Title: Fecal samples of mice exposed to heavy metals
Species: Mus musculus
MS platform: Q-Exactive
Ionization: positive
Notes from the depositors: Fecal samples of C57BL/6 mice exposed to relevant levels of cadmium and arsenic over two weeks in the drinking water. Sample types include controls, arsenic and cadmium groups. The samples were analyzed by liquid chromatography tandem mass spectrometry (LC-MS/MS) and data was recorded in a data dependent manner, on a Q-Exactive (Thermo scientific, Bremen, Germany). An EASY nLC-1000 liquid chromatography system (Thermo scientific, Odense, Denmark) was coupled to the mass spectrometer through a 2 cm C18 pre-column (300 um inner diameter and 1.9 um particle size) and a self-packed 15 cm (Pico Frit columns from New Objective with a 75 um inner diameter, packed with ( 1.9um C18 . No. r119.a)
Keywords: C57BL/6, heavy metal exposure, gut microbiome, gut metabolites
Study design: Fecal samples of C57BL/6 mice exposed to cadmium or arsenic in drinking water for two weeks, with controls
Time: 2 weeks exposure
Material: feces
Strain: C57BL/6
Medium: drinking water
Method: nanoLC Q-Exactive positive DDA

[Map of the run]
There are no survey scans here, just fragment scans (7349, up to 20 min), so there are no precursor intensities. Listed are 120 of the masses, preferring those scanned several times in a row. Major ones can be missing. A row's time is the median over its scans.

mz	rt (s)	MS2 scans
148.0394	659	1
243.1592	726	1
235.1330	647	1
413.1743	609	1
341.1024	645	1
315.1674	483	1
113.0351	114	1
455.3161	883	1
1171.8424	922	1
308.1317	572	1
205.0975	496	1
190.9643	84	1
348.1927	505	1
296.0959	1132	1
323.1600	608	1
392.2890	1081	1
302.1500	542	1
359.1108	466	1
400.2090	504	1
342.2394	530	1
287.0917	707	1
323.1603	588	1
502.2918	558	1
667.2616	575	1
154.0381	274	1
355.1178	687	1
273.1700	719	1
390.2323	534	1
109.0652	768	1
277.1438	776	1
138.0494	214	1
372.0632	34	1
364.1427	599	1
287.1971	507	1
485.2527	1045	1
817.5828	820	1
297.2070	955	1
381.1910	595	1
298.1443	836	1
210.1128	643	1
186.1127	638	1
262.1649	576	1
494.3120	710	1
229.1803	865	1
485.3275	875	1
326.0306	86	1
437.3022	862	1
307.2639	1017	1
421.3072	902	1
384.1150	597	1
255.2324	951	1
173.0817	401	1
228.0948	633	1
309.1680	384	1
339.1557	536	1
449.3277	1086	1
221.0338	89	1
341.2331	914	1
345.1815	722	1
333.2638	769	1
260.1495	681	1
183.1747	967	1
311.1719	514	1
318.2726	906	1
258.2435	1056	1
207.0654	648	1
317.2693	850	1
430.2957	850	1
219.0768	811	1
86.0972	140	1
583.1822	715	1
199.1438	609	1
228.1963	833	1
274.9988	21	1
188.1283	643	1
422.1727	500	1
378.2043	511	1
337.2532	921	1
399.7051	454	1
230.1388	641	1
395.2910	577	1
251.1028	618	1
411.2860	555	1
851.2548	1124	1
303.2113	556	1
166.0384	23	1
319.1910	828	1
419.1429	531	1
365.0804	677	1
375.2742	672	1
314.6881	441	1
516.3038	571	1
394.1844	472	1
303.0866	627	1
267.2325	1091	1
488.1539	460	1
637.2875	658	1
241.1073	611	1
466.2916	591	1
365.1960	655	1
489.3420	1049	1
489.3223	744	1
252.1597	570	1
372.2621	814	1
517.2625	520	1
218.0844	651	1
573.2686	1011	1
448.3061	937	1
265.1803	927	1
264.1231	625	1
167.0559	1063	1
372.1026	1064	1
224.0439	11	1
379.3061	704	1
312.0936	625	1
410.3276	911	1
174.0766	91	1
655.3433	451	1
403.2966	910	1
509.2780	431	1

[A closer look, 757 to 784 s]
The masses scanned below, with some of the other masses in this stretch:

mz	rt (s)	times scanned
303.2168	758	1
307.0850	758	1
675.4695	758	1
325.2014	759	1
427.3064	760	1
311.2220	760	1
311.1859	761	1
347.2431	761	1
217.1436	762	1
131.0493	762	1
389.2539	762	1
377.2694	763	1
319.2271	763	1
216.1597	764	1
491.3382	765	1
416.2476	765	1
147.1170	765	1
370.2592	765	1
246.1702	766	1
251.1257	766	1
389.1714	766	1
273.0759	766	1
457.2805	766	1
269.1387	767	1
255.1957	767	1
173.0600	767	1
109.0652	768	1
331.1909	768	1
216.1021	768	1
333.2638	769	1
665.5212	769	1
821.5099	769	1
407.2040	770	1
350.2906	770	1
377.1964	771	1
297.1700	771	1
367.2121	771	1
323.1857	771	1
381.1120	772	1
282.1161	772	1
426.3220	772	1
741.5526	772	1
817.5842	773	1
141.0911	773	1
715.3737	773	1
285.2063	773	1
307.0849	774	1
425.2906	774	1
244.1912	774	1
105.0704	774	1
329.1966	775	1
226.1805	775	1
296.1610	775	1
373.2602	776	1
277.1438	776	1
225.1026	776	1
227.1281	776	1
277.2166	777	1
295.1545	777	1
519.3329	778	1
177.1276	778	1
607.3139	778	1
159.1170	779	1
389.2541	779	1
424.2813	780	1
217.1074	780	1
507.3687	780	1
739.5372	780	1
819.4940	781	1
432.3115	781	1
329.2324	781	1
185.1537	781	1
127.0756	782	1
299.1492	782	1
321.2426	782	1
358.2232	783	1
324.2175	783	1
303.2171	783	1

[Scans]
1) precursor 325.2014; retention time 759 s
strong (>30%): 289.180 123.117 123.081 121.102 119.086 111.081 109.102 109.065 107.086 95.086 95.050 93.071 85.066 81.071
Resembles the [M+H-H2O]+ spectrum of FA 18:2;O3 (m/z 311.2217); the precursor differs by +O -H2. That gives C18H29O5+. The formula is firmer than the structure.
Assigned peaks:
  m/z 81.071 C6H9+
  m/z 93.071 C7H9+
  m/z 95.050 C6H7O+
  m/z 95.086 C7H11+
  m/z 107.086 C8H11+
  m/z 109.065 C7H9O+
  m/z 109.102 C8H13+
  m/z 111.081 C7H11O+
  m/z 119.086 C9H11+
  m/z 121.102 C9H13+
  m/z 123.081 C8H11O+
  m/z 123.117 C9H15+
  m/z 289.180 C18H25O3+ (loss of 2 H2O)

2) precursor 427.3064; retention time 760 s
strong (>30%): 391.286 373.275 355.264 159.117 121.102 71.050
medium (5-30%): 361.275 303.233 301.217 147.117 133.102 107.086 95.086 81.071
Best ion formula, uncertain: C24H43O6+. Confidence 0.84.
Assigned peaks:
  m/z 71.050 C4H7O+
  m/z 81.071 C6H9+
  m/z 95.086 C7H11+
  m/z 107.086 C8H11+
  m/z 121.102 C9H13+
  m/z 133.102 C10H13+
  m/z 147.117 C11H15+
  m/z 159.117 C12H15+
  m/z 355.264 C24H35O2+
  m/z 361.275 C23H37O3+
  m/z 373.275 C24H37O3+ (loss of 3 H2O)
  m/z 391.286 C24H39O4+ (loss of 2 H2O)

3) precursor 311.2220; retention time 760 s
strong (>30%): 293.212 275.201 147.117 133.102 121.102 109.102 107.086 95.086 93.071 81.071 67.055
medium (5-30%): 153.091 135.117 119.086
The ion is C18H31O4+. Confidence 1.00.
Assigned peaks:
  m/z 67.055 C5H7+
  m/z 81.071 C6H9+
  m/z 93.071 C7H9+
  m/z 95.086 C7H11+
  m/z 107.086 C8H11+
  m/z 109.102 C8H13+
  m/z 119.086 C9H11+
  m/z 121.102 C9H13+
  m/z 133.102 C10H13+
  m/z 135.117 C10H15+
  m/z 147.117 C11H15+
  m/z 153.091 C9H13O2+
  m/z 275.201 C18H27O2+ (loss of 2 H2O)
  m/z 293.212 C18H29O3+ (loss of H2O)

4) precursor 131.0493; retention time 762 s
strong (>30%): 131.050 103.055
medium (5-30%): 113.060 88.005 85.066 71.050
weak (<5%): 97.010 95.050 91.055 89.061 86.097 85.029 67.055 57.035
The ion is C9H7O+. Confidence 1.00.
Assigned peaks:
  m/z 103.055 C8H7+ (loss of CO)
  m/z 131.050 C9H7O+ (precursor)

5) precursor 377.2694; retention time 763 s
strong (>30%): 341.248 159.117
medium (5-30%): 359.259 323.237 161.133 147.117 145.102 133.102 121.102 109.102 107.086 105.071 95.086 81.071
Level 3: related to the [M+H-H2O]+ ion of cholic acid, CC(CCC(=O)O)C1CCC2C3C(O)CC4CC(O)CCC4(C)C3CC(O)C12C, with -CH2 (-14.0157 Da). That gives C23H37O4+. The formula is firmer than the structure.
Assigned peaks:
  m/z 81.071 C6H9+
  m/z 95.086 C7H11+
  m/z 105.071 C8H9+
  m/z 107.086 C8H11+
  m/z 109.102 C8H13+
  m/z 121.102 C9H13+
  m/z 133.102 C10H13+
  m/z 145.102 C11H13+
  m/z 147.117 C11H15+
  m/z 159.117 C12H15+
  m/z 161.133 C12H17+
  m/z 323.237 C23H31O+ (loss of 3 H2O)
  m/z 341.248 C23H33O2+ (loss of 2 H2O)
  m/z 359.259 C23H35O3+ (loss of H2O)

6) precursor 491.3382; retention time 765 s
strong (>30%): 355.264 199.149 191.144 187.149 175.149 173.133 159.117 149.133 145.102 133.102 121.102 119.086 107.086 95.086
Best ion formula, uncertain: C29H47O6+. Confidence 0.61.
Assigned peaks:
  m/z 95.086 C7H11+
  m/z 107.086 C8H11+
  m/z 119.086 C9H11+
  m/z 121.102 C9H13+
  m/z 133.102 C10H13+
  m/z 145.102 C11H13+
  m/z 149.133 C11H17+
  m/z 159.117 C12H15+
  m/z 173.133 C13H17+
  m/z 175.149 C13H19+
  m/z 187.149 C14H19+
  m/z 191.144 C13H19O+
  m/z 199.149 C15H19+
  m/z 355.264 C24H35O2+

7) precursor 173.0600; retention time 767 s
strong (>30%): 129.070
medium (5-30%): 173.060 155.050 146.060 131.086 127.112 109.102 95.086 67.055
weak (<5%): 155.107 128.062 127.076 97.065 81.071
Ion C11H9O2+, likely [M+H]+ of C11H8O2; structure open. Confidence 0.96.
Ranked candidates for C11H8O2 [M+H]+:
  1-Naphthoic acid, O=C(O)c1cccc2ccccc12, p=33%
  2-naphthoic acid, O=C(O)c1ccc2ccccc2c1, p=13%
  3-prop-2-enylidene-2-benzofuran-1-one, C=CC=C1OC(=O)c2ccccc21, p=10%
  something else, p=44%
Assigned peaks:
  m/z 129.070 C10H9+ (loss of CO2)
  m/z 155.050 C11H7O+ (loss of H2O)
  m/z 173.060 C11H9O2+ (precursor)

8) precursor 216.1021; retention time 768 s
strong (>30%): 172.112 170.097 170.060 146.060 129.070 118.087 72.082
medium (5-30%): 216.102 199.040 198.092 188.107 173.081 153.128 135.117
The ion is C13H14NO2+. Confidence 0.97.
Assigned peaks:
  m/z 129.070 C10H9+ (loss of C3H5NO2)
  m/z 146.060 C9H8NO+ (loss of C4H6O)
  m/z 170.060 C11H8NO+ (loss of C2H6O)
  m/z 170.097 C12H12N+ (loss of CH2O2)
  m/z 172.112 C12H14N+ (loss of CO2)
  m/z 188.107 C12H14NO+ (loss of CO)
  m/z 198.092 C13H12NO+ (loss of H2O)
  m/z 216.102 C13H14NO2+ (precursor)

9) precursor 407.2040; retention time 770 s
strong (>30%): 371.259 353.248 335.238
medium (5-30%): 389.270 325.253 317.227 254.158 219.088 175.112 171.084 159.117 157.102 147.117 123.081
Low-mass fragments fit 159.117 C12H15+, 157.102 C12H13+, 147.117 C11H15+. Formula: undetermined. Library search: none.

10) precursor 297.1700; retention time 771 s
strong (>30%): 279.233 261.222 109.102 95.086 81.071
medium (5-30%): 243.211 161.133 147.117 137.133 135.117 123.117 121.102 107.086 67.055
The ion is C16H25O5+. Another ion of the same compound would help confirm this. Confidence 0.94.
Assigned peaks:
  m/z 67.055 C5H7+
  m/z 81.071 C6H9+
  m/z 95.086 C7H11+
  m/z 107.086 C8H11+
  m/z 109.102 C8H13+
  m/z 121.102 C9H13+
  m/z 123.117 C9H15+
  m/z 135.117 C10H15+
  m/z 137.133 C10H17+
  m/z 147.117 C11H15+
  m/z 161.133 C12H17+

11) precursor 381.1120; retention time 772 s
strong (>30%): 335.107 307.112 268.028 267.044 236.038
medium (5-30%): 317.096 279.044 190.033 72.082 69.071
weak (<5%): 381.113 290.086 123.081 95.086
Ion C17H21N2O6S+, likely [M+H]+ of C17H20N2O6S; structure open. Confidence 0.86.
Assigned peaks:
  m/z 69.071 C5H9+
  m/z 72.082 C4H10N+
  m/z 123.081 C8H11O+
  m/z 190.033 C10H8NOS+
  m/z 236.038 C11H10NO3S+
  m/z 267.044 C11H11N2O4S+
  m/z 268.028 C11H10NO5S+
  m/z 279.044 C12H11N2O4S+
  m/z 307.112 C15H19N2O3S+ (loss of C2H2O3)
  m/z 317.096 C16H17N2O3S+ (loss of CH2O2 + H2O)
  m/z 335.107 C16H19N2O4S+ (loss of CH2O2)
  m/z 381.113 C17H21N2O6S+ (precursor)

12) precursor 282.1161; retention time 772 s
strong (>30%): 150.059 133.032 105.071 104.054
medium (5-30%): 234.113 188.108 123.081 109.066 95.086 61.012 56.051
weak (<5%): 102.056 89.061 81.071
Ion C14H20NO3S+, likely [M+H]+ of C14H19NO3S; structure open. Confidence 0.98. Likely class: Carboxylic acids and derivatives.
Assigned peaks:
  m/z 56.051 C3H6N+
  m/z 61.012 C2H5S+
  m/z 81.071 C6H9+
  m/z 95.086 C7H11+
  m/z 102.056 C4H8NO2+
  m/z 104.054 C4H10NS+
  m/z 105.071 C8H9+
  m/z 109.066 C7H9O+
  m/z 123.081 C8H11O+
  m/z 133.032 C5H9O2S+
  m/z 150.059 C5H12NO2S+
  m/z 188.108 C12H14NO+ (loss of C2H6O2S)
  m/z 234.113 C13H16NO3+ (loss of CH4S)

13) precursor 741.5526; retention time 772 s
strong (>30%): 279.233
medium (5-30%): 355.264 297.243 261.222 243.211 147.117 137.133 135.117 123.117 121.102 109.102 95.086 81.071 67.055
Best ion formula, uncertain: C42H77O10+. Confidence 0.56.
Assigned peaks:
  m/z 67.055 C5H7+
  m/z 81.071 C6H9+
  m/z 95.086 C7H11+
  m/z 109.102 C8H13+
  m/z 121.102 C9H13+
  m/z 123.117 C9H15+
  m/z 135.117 C10H15+
  m/z 137.133 C10H17+
  m/z 147.117 C11H15+
  m/z 243.211 C18H27+
  m/z 261.222 C18H29O+
  m/z 279.233 C18H31O2+
  m/z 297.243 C18H33O3+
  m/z 355.264 C24H35O2+

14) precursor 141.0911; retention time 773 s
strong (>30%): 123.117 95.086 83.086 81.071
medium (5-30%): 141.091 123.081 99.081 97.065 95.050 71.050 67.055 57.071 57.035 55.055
Ion C8H13O2+, likely [M+H]+ of C8H12O2; structure open. Confidence 0.80.
Assigned peaks:
  m/z 55.055 C4H7+ (loss of C4H6O2)
  m/z 57.035 C3H5O+ (loss of C5H8O)
  m/z 57.071 C4H9+ (loss of C4H4O2)
  m/z 67.055 C5H7+ (loss of C3H6O2)
  m/z 71.050 C4H7O+ (loss of C4H6O)
  m/z 81.071 C6H9+ (loss of C2H4O2)
  m/z 83.086 C6H11+ (loss of C2H2O2)
  m/z 95.050 C6H7O+ (loss of C2H6O)
  m/z 95.086 C7H11+ (loss of CH2O2)
  m/z 97.065 C6H9O+ (loss of C2H4O)
  m/z 99.081 C6H11O+ (loss of C2H2O)
  m/z 123.081 C8H11O+ (loss of H2O)
  m/z 141.091 C8H13O2+ (precursor)

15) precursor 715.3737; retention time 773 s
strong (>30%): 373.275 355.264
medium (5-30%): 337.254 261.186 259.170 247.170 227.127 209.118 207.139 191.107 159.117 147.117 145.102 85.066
Low-mass fragments fit 159.117 C12H15+, 147.117 C11H15+, 145.102 C11H13+, 85.066 C5H9O+. Tentative formulas, best first: C32H59O17+, score 0.23. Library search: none.

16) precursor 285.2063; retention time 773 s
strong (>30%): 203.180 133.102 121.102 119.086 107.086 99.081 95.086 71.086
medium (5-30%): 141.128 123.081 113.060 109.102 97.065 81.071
Ion C16H29O4+, likely [M+H]+ of C16H28O4; structure open. Confidence 0.79.
Assigned peaks:
  m/z 71.086 C5H11+
  m/z 81.071 C6H9+
  m/z 95.086 C7H11+
  m/z 97.065 C6H9O+
  m/z 99.081 C6H11O+
  m/z 107.086 C8H11+
  m/z 109.102 C8H13+
  m/z 113.060 C6H9O2+
  m/z 119.086 C9H11+
  m/z 121.102 C9H13+
  m/z 123.081 C8H11O+
  m/z 133.102 C10H13+
  m/z 141.128 C9H17O+
  m/z 203.180 C15H23+

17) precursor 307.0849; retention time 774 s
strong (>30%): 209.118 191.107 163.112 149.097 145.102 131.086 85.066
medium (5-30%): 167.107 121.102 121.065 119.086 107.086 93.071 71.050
Best ion formula, uncertain: C12H19O7S+. Confidence 0.55.
Ranked candidates for C12H18O7S [M+H]+:
  Sulfo jasmonate, O=C(O)CC1CCC(=O)C1CC=CCCOS(=O)(=O)O, p=24%
  CC(C=CCC1C(=O)CCC1CC(=O)O)OS(=O)(=O)O, p=6%
  something else, p=70%
Assigned peaks:
  m/z 71.050 C4H7O+
  m/z 85.066 C5H9O+
  m/z 93.071 C7H9+
  m/z 107.086 C8H11+
  m/z 119.086 C9H11+
  m/z 121.065 C8H9O+
  m/z 121.102 C9H13+
  m/z 131.086 C10H11+
  m/z 145.102 C11H13+
  m/z 149.097 C10H13O+
  m/z 163.112 C11H15O+
  m/z 167.107 C10H15O2+
  m/z 209.118 C12H17O3+ (loss of H2O4S)

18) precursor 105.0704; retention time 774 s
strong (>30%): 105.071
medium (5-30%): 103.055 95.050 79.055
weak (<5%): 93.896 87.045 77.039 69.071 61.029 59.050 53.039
The ion is C8H9+. Possibly formed in the source.

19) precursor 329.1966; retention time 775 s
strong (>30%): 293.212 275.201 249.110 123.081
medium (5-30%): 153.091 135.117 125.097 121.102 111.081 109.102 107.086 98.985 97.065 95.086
Ion C17H29O6+, likely [M+H]+ of C17H28O6; structure open. A better scan would help confirm this. Confidence 0.79.
Assigned peaks:
  m/z 95.086 C7H11+
  m/z 97.065 C6H9O+
  m/z 107.086 C8H11+
  m/z 109.102 C8H13+
  m/z 111.081 C7H11O+
  m/z 121.102 C9H13+
  m/z 123.081 C8H11O+
  m/z 125.097 C8H13O+
  m/z 135.117 C10H15+
  m/z 153.091 C9H13O2+

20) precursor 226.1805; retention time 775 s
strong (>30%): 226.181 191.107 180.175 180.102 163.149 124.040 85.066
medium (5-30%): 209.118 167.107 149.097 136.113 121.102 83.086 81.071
Ion C13H24NO2+, likely [M+H]+ of C13H23NO2; structure open. Confidence 0.84.
Assigned peaks:
  m/z 81.071 C6H9+
  m/z 83.086 C6H11+
  m/z 85.066 C5H9O+
  m/z 121.102 C9H13+
  m/z 136.113 C9H14N+ (loss of C4H10O2)
  m/z 149.097 C10H13O+
  m/z 163.149 C12H19+ (loss of CH5NO2)
  m/z 167.107 C10H15O2+ (loss of C3H9N)
  m/z 180.175 C12H22N+ (loss of CH2O2)
  m/z 226.181 C13H24NO2+ (precursor)

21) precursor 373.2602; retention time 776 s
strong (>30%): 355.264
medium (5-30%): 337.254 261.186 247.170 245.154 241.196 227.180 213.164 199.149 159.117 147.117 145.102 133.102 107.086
The ion is C20H37O6+. Another ion of the same compound would help confirm this. Some main peaks are unassigned, so the spectrum may be mixed.

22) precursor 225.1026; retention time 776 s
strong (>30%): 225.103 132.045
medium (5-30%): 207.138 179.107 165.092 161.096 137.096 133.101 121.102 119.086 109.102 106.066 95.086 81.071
Best ion formula, uncertain: C14H13N2O+. Confidence 0.59.
Assigned peaks:
  m/z 81.071 C6H9+
  m/z 106.066 C7H8N+
  m/z 132.045 C8H6NO+ (loss of C6H7N)
  m/z 225.103 C14H13N2O+ (precursor)

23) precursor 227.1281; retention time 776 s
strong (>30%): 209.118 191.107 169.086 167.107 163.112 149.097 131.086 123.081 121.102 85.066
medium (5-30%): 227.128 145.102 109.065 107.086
[M+H]+ of C12H18O4; probably 12-hydroxyjasmonic acid, O=C(O)CC1CCC(=O)C1CC=CCCO or a near isomer. Confidence 0.80.
Ranked candidates for C12H18O4 [M+H]+:
  12-hydroxyjasmonic acid, O=C(O)CC1CCC(=O)C1CC=CCCO, p=42%
  5-[2-(5-acetyloxolan-2-yl)ethyl]oxolan-2-one, CC(=O)C1CCC(CCC2CCC(=O)O2)O1, p=3%
  something else, p=55%
Assigned peaks:
  m/z 85.066 C5H9O+
  m/z 107.086 C8H11+
  m/z 109.065 C7H9O+
  m/z 121.102 C9H13+
  m/z 123.081 C8H11O+
  m/z 131.086 C10H11+
  m/z 145.102 C11H13+
  m/z 149.097 C10H13O+ (loss of C2H6O3)
  m/z 163.112 C11H15O+ (loss of CH2O2 + H2O)
  m/z 167.107 C10H15O2+ (loss of C2H4O2)
  m/z 169.086 C9H13O3+ (loss of C3H6O)
  m/z 191.107 C12H15O2+ (loss of 2 H2O)
  m/z 209.118 C12H17O3+ (loss of H2O)
  m/z 227.128 C12H19O4+ (precursor)

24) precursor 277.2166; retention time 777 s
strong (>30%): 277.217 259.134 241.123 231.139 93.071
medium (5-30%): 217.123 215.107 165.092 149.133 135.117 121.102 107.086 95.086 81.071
The ion is C18H29O2+. Confidence 0.97.
Assigned peaks:
  m/z 81.071 C6H9+
  m/z 93.071 C7H9+
  m/z 95.086 C7H11+
  m/z 107.086 C8H11+
  m/z 121.102 C9H13+
  m/z 135.117 C10H15+
  m/z 149.133 C11H17+
  m/z 165.092 C10H13O2+
  m/z 277.217 C18H29O2+ (precursor)

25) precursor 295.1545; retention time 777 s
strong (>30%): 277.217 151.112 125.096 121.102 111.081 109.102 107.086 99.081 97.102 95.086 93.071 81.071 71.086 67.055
Ion C16H23O5+, likely [M+H]+ of C16H22O5; structure open. Confidence 0.81.
Assigned peaks:
  m/z 67.055 C5H7+
  m/z 71.086 C5H11+
  m/z 81.071 C6H9+
  m/z 93.071 C7H9+
  m/z 95.086 C7H11+
  m/z 97.102 C7H13+
  m/z 99.081 C6H11O+
  m/z 107.086 C8H11+
  m/z 109.102 C8H13+
  m/z 111.081 C7H11O+
  m/z 121.102 C9H13+
  m/z 125.096 C8H13O+
  m/z 151.112 C10H15O+

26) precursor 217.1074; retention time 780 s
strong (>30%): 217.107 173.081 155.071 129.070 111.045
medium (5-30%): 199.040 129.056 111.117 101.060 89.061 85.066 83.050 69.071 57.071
Ion C10H17O5+, likely [M+H]+ of C10H16O5; structure open. Confidence 0.71.
Assigned peaks:
  m/z 57.071 C4H9+
  m/z 69.071 C5H9+
  m/z 83.050 C5H7O+
  m/z 85.066 C5H9O+
  m/z 89.061 C4H9O2+
  m/z 101.060 C5H9O2+
  m/z 111.045 C6H7O2+
  m/z 111.117 C8H15+
  m/z 129.056 C6H9O3+ (loss of C4H8O2)
  m/z 155.071 C8H11O3+ (loss of C2H6O2)
  m/z 173.081 C8H13O4+ (loss of C2H4O)
  m/z 217.107 C10H17O5+ (precursor)

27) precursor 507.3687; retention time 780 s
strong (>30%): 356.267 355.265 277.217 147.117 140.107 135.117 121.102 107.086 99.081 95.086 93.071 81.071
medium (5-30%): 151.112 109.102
Ion C30H51O6+, likely [M+H]+ of C30H50O6; structure open. Confidence 0.71.
Assigned peaks:
  m/z 81.071 C6H9+
  m/z 93.071 C7H9+
  m/z 95.086 C7H11+
  m/z 99.081 C6H11O+
  m/z 107.086 C8H11+
  m/z 109.102 C8H13+
  m/z 121.102 C9H13+
  m/z 135.117 C10H15+
  m/z 147.117 C11H15+
  m/z 151.112 C10H15O+
  m/z 277.217 C18H29O2+

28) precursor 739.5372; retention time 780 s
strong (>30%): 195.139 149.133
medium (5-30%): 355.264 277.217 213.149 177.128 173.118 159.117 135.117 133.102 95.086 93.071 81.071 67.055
Tentative formulas, best first: C42H75O10+, score 0.68. Top candidate: [M+H]+ of C42H74O10. Assuming C42H75O10+: assigned ions: 355.264 C24H35O2+, 277.217 C18H29O2+, 213.149 C12H21O3+, 195.139 C12H19O2+, 177.128 C12H17O+, 173.118 C9H17O3+, 159.117 C12H15+, 149.133 C11H17+, 135.117 C10H15+, 133.102 C10H13+, 95.086 C7H11+, 93.071 C7H9+, 81.071 C6H9+, 67.055 C5H7+. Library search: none.

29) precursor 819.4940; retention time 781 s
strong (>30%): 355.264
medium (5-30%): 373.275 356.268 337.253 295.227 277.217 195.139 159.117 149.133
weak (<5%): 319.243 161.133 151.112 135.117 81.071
Low-mass fragments fit 159.117 C12H15+, 149.133 C11H17+. Formula: undetermined. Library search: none.

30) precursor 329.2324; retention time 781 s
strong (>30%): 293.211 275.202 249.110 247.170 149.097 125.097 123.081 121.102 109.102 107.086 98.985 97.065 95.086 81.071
Best ion formula, uncertain: C18H33O5+. Confidence 0.87.
Assigned peaks:
  m/z 81.071 C6H9+
  m/z 95.086 C7H11+
  m/z 97.065 C6H9O+
  m/z 107.086 C8H11+
  m/z 109.102 C8H13+
  m/z 121.102 C9H13+
  m/z 123.081 C8H11O+
  m/z 125.097 C8H13O+
  m/z 149.097 C10H13O+
  m/z 247.170 C16H23O2+
  m/z 275.202 C18H27O2+ (loss of 3 H2O)
  m/z 293.211 C18H29O3+ (loss of 2 H2O)

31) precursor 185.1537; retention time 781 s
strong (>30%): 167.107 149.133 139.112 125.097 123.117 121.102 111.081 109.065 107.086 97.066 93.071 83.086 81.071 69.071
[M+H]+ of C11H20O2; a weak lead is delta-Undecalactone, CCCCCCC1CCCC(=O)O1 or something close to it. Confidence 0.60.
Ranked candidates for C11H20O2 [M+H]+:
  delta-Undecalactone, CCCCCCC1CCCC(=O)O1, p=25%
  CCCCCCC1(C)CCC(=O)O1, p=4%
  something else, p=71%
Assigned peaks:
  m/z 69.071 C5H9+
  m/z 81.071 C6H9+
  m/z 83.086 C6H11+
  m/z 93.071 C7H9+
  m/z 97.066 C6H9O+ (loss of C5H12O)
  m/z 107.086 C8H11+
  m/z 111.081 C7H11O+ (loss of C4H10O)
  m/z 121.102 C9H13+
  m/z 123.117 C9H15+ (loss of C2H6O2)
  m/z 125.097 C8H13O+ (loss of C3H8O)
  m/z 139.112 C9H15O+ (loss of C2H6O)
  m/z 149.133 C11H17+ (loss of 2 H2O)

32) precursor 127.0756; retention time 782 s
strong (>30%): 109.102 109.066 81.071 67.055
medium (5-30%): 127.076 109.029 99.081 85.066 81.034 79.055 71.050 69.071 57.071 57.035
Ion C7H11O2+, likely [M+H]+ of C7H10O2; structure open. Confidence 0.87.
Assigned peaks:
  m/z 57.035 C3H5O+ (loss of C4H6O)
  m/z 57.071 C4H9+ (loss of C3H2O2)
  m/z 67.055 C5H7+ (loss of C2H4O2)
  m/z 69.071 C5H9+ (loss of C2H2O2)
  m/z 71.050 C4H7O+ (loss of C3H4O)
  m/z 79.055 C6H7+ (loss of CH4O2)
  m/z 81.034 C5H5O+ (loss of C2H6O)
  m/z 81.071 C6H9+ (loss of CH2O2)
  m/z 85.066 C5H9O+ (loss of C2H2O)
  m/z 99.081 C6H11O+ (loss of CO)
  m/z 109.066 C7H9O+ (loss of H2O)
  m/z 127.076 C7H11O2+ (precursor)

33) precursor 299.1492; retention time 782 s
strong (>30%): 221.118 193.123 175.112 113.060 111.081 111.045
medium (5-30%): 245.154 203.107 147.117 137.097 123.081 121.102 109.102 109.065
Ion C15H23O6+, likely [M+H]+ of C15H22O6; structure open. Confidence 0.75.
Assigned peaks:
  m/z 109.065 C7H9O+
  m/z 109.102 C8H13+
  m/z 111.045 C6H7O2+
  m/z 111.081 C7H11O+
  m/z 113.060 C6H9O2+
  m/z 121.102 C9H13+
  m/z 123.081 C8H11O+
  m/z 137.097 C9H13O+
  m/z 147.117 C11H15+
  m/z 175.112 C12H15O+
  m/z 193.123 C12H17O2+
  m/z 203.107 C13H15O2+
  m/z 221.118 C13H17O3+ (loss of C2H6O3)

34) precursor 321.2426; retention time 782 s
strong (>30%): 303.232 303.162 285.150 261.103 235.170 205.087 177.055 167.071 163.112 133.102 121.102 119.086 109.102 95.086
Ion C20H33O3+, likely [M+H]+ of C20H32O3; structure open. Confidence 0.76.
Assigned peaks:
  m/z 95.086 C7H11+
  m/z 109.102 C8H13+
  m/z 119.086 C9H11+
  m/z 121.102 C9H13+
  m/z 133.102 C10H13+
  m/z 163.112 C11H15O+
  m/z 167.071 C9H11O3+
  m/z 235.170 C15H23O2+ (loss of C5H10O)
  m/z 303.232 C20H31O2+ (loss of H2O)

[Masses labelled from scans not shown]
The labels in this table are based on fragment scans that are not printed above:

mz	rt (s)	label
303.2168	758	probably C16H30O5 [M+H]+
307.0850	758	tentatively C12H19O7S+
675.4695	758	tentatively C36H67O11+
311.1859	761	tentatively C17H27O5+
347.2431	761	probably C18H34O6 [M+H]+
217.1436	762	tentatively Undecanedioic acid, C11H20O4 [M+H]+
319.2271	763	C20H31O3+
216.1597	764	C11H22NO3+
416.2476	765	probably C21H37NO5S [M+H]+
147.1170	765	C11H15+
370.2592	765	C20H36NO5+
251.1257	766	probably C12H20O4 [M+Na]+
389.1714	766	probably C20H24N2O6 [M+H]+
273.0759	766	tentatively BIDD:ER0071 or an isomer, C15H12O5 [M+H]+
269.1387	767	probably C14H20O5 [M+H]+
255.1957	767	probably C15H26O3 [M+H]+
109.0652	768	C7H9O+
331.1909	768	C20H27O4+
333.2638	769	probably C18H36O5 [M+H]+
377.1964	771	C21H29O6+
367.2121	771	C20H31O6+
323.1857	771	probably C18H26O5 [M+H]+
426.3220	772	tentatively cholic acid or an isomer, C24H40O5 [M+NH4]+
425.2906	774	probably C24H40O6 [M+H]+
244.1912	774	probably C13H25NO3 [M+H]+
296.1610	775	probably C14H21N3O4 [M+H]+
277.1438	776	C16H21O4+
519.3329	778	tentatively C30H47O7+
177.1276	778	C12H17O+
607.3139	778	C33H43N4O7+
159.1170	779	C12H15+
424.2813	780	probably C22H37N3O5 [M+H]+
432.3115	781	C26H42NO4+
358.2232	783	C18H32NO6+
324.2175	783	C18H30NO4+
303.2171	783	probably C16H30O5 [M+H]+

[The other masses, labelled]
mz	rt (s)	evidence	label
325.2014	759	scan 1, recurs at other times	C18H29O5+ (perhaps background, or a peak's tail)
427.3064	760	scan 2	tentatively C24H43O6+
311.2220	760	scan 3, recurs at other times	C18H31O4+ (perhaps background, or a peak's tail)
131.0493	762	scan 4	C9H7O+
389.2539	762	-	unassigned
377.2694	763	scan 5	C23H37O4+
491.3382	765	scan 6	tentatively C29H47O6+
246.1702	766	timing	probably [M+NH4]+ of the molecule that gives 251.1257 (C12H20O4)
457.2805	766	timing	probably [2M+H]+ of the molecule that gives 251.1257 (C12H20O4)
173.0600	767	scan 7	probably C11H8O2 [M+H]+
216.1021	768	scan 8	C13H14NO2+
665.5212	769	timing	probably [2M+H]+ of the molecule that gives 333.2638 (C18H36O5)
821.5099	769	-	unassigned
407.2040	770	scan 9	unassigned
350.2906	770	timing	probably [M+NH4]+ of the molecule that gives 333.2638 (C18H36O5)
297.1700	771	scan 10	probably C16H25O5+
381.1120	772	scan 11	probably C17H20N2O6S [M+H]+
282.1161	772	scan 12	probably C14H19NO3S [M+H]+
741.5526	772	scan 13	tentatively C42H77O10+
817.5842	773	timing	probably [2M+H]+ of the molecule that gives 426.3220 (tentatively cholic acid or an isomer)
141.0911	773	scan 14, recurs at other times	probably C8H12O2 [M+H]+ (perhaps background, or a peak's tail)
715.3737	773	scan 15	unassigned
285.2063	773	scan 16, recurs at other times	probably C16H28O4 [M+H]+ (perhaps background, or a peak's tail)
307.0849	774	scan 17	tentatively C12H19O7S+
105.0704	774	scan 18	probably C8H9+
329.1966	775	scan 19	probably C17H28O6 [M+H]+
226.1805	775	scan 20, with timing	probably [M+H-H2O]+ of the molecule that gives 244.1912 (C13H25NO3)
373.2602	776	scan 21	probably C20H37O6+ (the spectrum may be mixed)
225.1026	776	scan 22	tentatively C14H13N2O+
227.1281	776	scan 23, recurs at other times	likely 12-hydroxyjasmonic acid or an isomer, C12H18O4 [M+H]+ (perhaps background, or a peak's tail)
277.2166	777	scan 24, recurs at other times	C18H29O2+ (perhaps background, or a peak's tail)
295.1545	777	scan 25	probably C16H22O5 [M+H]+
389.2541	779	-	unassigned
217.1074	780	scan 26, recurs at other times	probably C10H16O5 [M+H]+ (perhaps background, or a peak's tail)
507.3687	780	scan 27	probably C30H50O6 [M+H]+
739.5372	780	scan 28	unassigned
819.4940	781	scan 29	unassigned
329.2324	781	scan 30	tentatively C18H33O5+
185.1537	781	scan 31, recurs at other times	tentatively delta-Undecalactone or an isomer, C11H20O2 [M+H]+ (perhaps background, or a peak's tail)
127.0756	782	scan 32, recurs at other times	probably C7H10O2 [M+H]+ (perhaps background, or a peak's tail)
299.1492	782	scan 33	probably C15H22O6 [M+H]+
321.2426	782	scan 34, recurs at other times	probably C20H32O3 [M+H]+ (perhaps background, or a peak's tail)

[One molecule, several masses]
- At 766 s, 3 masses probably come from one molecule, C12H20O4: 251.1257 [M+Na]+, 246.1702 [M+NH4]+ and 457.2805 [2M+H]+.
- At 769 s, 3 masses probably come from one molecule, C18H36O5: 333.2638 [M+H]+, 350.2906 [M+NH4]+ and 665.5212 [2M+H]+.
- At 772 s, 2 masses probably come from one molecule, tentatively cholic acid or an isomer (C24H40O5): 426.3220 [M+NH4]+ and 817.5842 [2M+H]+.
- At 774 s, 2 masses probably come from one molecule, C13H25NO3: 244.1912 [M+H]+ and 226.1805 [M+H-H2O]+.